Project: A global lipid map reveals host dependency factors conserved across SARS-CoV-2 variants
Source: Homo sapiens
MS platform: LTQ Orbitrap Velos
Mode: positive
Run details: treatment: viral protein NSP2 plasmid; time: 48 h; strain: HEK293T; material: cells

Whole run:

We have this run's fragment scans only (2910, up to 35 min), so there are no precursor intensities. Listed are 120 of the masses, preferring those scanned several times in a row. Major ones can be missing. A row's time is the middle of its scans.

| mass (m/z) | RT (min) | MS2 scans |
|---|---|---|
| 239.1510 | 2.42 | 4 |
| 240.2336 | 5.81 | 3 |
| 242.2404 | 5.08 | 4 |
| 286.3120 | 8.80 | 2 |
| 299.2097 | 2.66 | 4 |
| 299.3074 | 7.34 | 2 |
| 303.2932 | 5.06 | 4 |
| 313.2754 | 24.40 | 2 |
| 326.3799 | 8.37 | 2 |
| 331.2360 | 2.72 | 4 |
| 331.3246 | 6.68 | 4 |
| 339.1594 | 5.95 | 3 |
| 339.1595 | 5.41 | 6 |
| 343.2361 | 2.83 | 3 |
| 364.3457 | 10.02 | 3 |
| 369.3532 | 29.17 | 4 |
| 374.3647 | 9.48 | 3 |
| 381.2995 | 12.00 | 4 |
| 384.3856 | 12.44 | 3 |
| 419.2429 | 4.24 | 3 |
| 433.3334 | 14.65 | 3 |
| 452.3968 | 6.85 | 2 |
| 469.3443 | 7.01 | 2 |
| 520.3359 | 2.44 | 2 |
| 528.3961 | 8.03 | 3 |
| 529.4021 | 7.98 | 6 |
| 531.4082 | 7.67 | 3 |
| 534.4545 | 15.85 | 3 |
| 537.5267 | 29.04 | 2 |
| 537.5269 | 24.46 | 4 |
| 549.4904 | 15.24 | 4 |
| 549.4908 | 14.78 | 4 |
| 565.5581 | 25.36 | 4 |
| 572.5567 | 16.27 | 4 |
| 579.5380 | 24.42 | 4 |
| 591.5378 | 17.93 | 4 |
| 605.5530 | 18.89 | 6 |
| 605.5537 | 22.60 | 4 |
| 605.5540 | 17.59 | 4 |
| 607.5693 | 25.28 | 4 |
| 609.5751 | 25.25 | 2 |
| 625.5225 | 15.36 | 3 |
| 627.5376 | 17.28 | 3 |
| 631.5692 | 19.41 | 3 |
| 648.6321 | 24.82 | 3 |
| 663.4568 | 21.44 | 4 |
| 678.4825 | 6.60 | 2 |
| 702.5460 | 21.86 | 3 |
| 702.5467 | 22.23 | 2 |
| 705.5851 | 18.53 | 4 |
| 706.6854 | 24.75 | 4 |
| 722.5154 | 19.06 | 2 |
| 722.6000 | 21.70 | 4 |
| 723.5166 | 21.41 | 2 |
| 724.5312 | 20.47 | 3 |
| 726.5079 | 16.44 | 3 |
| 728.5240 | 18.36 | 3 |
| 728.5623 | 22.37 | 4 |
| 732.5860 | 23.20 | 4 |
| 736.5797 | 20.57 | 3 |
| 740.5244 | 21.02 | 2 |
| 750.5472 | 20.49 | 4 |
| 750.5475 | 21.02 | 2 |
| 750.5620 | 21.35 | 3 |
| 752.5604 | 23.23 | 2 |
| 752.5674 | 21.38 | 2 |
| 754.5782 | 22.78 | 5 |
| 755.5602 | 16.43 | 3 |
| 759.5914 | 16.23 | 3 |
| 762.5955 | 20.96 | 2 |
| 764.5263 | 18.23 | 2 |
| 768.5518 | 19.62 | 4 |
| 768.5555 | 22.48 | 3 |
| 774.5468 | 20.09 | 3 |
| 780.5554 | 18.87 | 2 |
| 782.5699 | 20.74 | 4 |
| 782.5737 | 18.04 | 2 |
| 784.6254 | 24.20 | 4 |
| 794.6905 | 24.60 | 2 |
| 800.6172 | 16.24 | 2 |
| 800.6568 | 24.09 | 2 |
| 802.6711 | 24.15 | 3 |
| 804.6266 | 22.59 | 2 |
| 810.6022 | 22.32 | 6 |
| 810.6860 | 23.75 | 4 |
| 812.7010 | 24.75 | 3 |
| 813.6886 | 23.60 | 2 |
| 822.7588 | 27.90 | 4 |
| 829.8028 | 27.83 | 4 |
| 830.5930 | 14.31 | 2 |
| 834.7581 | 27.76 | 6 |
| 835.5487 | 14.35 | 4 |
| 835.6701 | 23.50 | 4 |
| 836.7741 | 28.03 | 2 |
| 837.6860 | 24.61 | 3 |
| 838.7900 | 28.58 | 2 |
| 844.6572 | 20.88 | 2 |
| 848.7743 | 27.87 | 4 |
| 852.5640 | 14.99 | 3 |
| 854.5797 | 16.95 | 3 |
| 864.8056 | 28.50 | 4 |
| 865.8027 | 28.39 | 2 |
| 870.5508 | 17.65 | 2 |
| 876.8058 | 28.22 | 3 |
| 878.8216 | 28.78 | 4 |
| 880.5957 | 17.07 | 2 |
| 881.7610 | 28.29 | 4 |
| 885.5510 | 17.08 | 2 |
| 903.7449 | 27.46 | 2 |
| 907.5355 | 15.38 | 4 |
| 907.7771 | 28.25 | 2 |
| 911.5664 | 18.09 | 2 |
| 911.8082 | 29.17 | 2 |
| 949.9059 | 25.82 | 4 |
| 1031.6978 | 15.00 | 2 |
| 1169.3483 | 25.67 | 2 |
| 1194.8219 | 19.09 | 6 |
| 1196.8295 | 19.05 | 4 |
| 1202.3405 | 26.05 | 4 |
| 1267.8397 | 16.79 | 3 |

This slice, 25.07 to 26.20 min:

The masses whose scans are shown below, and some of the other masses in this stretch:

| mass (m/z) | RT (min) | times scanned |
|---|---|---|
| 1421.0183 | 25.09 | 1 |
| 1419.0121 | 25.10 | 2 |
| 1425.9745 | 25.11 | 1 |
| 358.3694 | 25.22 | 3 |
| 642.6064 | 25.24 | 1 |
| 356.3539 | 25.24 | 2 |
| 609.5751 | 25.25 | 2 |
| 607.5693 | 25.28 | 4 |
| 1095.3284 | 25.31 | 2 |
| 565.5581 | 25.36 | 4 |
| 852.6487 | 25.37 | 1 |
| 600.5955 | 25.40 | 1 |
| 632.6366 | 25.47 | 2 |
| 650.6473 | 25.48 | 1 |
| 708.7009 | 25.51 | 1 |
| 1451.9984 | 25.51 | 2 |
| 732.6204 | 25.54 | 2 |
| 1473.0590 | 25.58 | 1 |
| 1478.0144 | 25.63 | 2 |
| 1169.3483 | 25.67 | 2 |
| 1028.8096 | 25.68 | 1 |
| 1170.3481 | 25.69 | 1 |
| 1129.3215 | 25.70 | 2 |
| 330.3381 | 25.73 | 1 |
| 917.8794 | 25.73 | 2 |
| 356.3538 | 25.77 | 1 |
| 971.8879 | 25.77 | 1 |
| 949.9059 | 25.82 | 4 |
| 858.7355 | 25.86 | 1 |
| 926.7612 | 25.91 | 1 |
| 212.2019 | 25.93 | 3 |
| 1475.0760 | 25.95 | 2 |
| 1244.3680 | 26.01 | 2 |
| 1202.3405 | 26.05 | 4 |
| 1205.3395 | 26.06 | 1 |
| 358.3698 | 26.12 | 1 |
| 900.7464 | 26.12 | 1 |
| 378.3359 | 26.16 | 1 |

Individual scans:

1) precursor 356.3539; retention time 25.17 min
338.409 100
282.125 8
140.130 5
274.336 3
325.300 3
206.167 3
Ion formula C22H46NO2+; adduct and structure open. Much of the strong signal is not assigned to this ion.

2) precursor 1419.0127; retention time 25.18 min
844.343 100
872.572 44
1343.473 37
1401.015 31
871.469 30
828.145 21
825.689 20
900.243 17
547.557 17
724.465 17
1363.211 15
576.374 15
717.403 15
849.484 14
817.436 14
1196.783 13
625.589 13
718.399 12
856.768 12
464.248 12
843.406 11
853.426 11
Best ion formula, uncertain: C77H146NO17P2+.

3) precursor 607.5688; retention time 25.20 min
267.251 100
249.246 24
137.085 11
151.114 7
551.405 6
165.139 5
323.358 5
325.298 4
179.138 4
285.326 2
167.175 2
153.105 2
Ion formula C39H75O4+; adduct and structure open. A better scan would help confirm this. Much of the strong signal is not assigned to this ion.

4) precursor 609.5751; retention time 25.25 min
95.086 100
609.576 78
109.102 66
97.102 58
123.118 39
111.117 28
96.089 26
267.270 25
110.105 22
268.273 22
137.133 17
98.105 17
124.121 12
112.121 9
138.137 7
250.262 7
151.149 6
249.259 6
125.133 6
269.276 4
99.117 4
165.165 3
Candidate ion formulas, none certain: C41H73N2O+ 0.34. Fragments with one fitting formula: 151.149 C11H19+, 137.133 C10H17+, 125.133 C9H17+, 123.118 C9H15+, 111.117 C8H15+, 109.102 C8H13+, 97.102 C7H13+, 95.086 C7H11+.

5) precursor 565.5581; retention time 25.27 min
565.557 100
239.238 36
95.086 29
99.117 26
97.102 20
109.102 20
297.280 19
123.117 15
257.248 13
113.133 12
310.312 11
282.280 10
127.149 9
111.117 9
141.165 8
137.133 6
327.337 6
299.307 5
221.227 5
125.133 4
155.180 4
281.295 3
Best ion formula, uncertain: C37H73O3+. This ion alone may not settle the call.
Peak formulas, by exact mass: m/z 95.086 C7H11+ | m/z 97.102 C7H13+ | m/z 99.117 C7H15+ | m/z 109.102 C8H13+ | m/z 111.117 C8H15+ | m/z 113.133 C8H17+ | m/z 123.117 C9H15+ | m/z 125.133 C9H17+ | m/z 127.149 C9H19+ | m/z 137.133 C10H17+ | m/z 141.165 C10H21+ | m/z 155.180 C11H23+ | m/z 221.227 C16H29+ | m/z 239.238 C16H31O+ | m/z 257.248 C16H33O2+ | m/z 297.280 C19H37O2+ | m/z 565.557 precursor

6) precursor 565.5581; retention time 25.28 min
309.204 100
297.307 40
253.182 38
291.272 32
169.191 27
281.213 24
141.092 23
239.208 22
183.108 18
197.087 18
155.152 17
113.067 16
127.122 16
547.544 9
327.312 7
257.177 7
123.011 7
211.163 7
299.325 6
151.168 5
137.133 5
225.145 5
Best ion formula, uncertain: C37H73O3+. This ion alone may not settle the call. Much of the strong signal is not assigned to this ion.

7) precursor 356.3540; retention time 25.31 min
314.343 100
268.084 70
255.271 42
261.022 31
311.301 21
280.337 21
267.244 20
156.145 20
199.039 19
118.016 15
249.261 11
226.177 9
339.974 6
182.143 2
Ion formula C22H46NO2+; adduct and structure open. Much of the strong signal is not assigned to this ion.

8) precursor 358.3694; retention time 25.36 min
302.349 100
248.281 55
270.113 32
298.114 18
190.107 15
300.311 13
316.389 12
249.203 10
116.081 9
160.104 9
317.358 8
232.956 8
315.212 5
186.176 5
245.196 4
Best ion formula, uncertain: C22H48NO2+. Much of the strong signal is not assigned to this ion.

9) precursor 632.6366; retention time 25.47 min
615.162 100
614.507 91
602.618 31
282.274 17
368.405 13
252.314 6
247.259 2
Ion formula C42H82NO2+; adduct and structure open. A better scan would help confirm this. Much of the strong signal is not assigned to this ion.

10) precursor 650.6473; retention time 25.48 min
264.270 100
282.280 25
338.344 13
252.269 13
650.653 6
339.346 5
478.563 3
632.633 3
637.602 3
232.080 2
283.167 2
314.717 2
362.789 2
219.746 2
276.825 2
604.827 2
Cer 18:1;O2/24:0, C42H83NO3, [M+H]+; ceramide by its class-specific fragments.
Peak formulas, by exact mass: m/z 252.269 C17H34N+ | m/z 264.270 C18H34N+ | m/z 282.280 C18H36NO+ | m/z 338.344 C22H44NO+ | m/z 650.653 precursor

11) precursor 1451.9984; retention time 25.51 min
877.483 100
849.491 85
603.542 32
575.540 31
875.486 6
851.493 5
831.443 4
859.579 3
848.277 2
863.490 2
Best ion formula, uncertain: C79H146NaO17P2+. A better scan would help confirm this. Much of the strong signal is not assigned to this ion.

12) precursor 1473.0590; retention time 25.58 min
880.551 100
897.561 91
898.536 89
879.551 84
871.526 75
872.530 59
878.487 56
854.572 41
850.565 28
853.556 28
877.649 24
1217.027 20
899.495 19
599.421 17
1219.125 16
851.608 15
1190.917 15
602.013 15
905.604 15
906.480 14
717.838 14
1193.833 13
Best ion formula, uncertain: C81H152NO17P2+. Much of the strong signal is not assigned to this ion.

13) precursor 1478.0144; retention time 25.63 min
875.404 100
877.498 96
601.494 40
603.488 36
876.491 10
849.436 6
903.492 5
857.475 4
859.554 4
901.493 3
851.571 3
Best ion formula, uncertain: C81H148NaO17P2+. A better scan would help confirm this. Much of the strong signal is not assigned to this ion.

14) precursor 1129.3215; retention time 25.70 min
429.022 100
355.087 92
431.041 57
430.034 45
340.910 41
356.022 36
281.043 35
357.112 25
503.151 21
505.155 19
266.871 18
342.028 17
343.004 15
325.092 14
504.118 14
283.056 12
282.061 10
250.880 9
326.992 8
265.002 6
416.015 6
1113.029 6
Likely siloxane background ion. A better scan would help confirm this.

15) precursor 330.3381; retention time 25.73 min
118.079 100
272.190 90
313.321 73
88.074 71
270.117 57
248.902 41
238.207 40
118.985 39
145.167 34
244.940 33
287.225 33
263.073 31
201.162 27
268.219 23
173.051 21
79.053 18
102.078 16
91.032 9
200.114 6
Best ion formula, uncertain: C20H44NO2+. Much of the strong signal is not assigned to this ion.

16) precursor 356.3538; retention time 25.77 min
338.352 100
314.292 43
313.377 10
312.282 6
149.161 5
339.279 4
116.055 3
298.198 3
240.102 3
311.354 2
Best ion formula, uncertain: C22H46NO2+. Much of the strong signal is not assigned to this ion.

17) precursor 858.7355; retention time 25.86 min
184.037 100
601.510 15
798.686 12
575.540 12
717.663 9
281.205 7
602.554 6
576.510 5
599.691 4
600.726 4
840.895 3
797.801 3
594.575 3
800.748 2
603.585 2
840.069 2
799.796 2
Likely the lipid PC O-42:1 (C50H100NO7P, [M+H]+). A better scan would help confirm this.
Peak formulas, by exact mass: m/z 184.037 C4H11NO5P+

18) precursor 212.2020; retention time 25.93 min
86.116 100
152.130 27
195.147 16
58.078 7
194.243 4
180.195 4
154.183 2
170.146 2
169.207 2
Best ion formula, uncertain: C13H26NO+. Much of the strong signal is not assigned to this ion.

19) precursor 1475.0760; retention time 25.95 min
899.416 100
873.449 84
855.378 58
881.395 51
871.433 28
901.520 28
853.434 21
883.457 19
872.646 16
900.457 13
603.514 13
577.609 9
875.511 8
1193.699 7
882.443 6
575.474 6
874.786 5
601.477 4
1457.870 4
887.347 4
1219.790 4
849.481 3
Best ion formula, uncertain: C81H154NO17P2+. A better scan would help confirm this. Much of the strong signal is not assigned to this ion.

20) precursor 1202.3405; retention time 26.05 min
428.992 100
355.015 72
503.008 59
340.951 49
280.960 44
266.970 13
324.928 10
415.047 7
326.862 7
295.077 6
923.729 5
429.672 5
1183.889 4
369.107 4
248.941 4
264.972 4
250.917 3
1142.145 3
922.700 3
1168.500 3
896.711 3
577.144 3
Likely siloxane background ion. A better scan would help confirm this.

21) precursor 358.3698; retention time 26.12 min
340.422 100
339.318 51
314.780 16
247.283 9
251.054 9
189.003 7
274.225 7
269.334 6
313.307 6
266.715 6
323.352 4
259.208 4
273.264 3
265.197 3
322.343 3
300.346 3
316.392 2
Best ion formula, uncertain: C22H48NO2+. Much of the strong signal is not assigned to this ion.

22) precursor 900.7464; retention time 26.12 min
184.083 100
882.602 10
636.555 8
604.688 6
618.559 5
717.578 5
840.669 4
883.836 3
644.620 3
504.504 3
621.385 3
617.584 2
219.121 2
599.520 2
Ion formula C52H103NO8P+; adduct and structure open. A better scan would help confirm this.

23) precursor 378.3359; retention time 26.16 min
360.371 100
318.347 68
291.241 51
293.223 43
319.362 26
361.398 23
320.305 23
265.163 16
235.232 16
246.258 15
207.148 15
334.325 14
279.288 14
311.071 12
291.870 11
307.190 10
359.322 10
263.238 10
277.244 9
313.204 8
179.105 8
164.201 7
Ion formula C22H45NNaO2+; adduct and structure open. This ion alone may not settle the call. Much of the strong signal is not assigned to this ion.

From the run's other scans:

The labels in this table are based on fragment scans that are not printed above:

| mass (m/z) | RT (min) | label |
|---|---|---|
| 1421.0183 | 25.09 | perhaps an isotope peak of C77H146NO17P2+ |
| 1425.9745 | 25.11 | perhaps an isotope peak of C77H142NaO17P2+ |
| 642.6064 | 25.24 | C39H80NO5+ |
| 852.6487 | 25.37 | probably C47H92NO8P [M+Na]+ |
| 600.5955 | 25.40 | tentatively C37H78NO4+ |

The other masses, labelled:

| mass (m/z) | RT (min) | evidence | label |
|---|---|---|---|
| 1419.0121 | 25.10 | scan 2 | tentatively C77H146NO17P2+ |
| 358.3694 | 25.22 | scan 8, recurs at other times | tentatively C22H48NO2+ (the spectrum may be mixed) (perhaps background, or a peak's tail) |
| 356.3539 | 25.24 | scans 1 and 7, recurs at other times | probably C22H46NO2+ (the spectrum may be mixed) (perhaps background, or a peak's tail) |
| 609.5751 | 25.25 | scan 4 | no label |
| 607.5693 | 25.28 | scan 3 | probably C39H75O4+ (the spectrum may be mixed) |
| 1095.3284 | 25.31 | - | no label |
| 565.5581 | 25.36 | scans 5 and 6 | tentatively C37H73O3+ |
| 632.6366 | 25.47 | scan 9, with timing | probably [M+H-H2O]+ of the molecule that gives 650.6473 (Cer 18:1;O2/24:0) |
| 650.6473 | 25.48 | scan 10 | Cer 18:1;O2/24:0, C42H83NO3 [M+H]+ |
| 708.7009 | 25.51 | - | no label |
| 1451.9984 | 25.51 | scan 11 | tentatively C79H146NaO17P2+ (the spectrum may be mixed) |
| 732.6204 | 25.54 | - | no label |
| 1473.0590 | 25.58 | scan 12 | tentatively C81H152NO17P2+ (the spectrum may be mixed) |
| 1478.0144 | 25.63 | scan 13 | tentatively C81H148NaO17P2+ (the spectrum may be mixed) |
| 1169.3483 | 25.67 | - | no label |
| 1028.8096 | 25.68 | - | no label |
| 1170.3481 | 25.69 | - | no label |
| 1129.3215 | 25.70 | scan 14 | probably a siloxane background ion |
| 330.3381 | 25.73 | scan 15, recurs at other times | tentatively C20H44NO2+ (the spectrum may be mixed) (perhaps background, or a peak's tail) |
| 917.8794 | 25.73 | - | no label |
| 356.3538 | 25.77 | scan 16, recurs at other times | tentatively C22H46NO2+ (the spectrum may be mixed) (perhaps background, or a peak's tail) |
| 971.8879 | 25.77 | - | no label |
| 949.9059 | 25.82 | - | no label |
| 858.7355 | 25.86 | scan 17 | likely PC O-42:1, C50H100NO7P [M+H]+ |
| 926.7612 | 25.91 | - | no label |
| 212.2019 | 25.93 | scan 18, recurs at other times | tentatively C13H26NO+ (the spectrum may be mixed) (perhaps background, or a peak's tail) |
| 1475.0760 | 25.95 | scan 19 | tentatively C81H154NO17P2+ (the spectrum may be mixed) |
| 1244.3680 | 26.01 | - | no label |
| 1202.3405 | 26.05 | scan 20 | probably a siloxane background ion |
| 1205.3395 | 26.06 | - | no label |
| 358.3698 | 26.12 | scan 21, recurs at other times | tentatively C22H48NO2+ (the spectrum may be mixed) (perhaps background, or a peak's tail) |
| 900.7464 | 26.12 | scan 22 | probably C52H103NO8P+ |
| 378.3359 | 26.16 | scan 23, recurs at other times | probably C22H45NNaO2+ (the spectrum may be mixed) (perhaps background, or a peak's tail) |

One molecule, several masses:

- At 25.48 min, 2 masses probably come from one molecule, Cer 18:1;O2/24:0 (C42H83NO3): 650.6473 [M+H]+ and 632.6366 [M+H-H2O]+.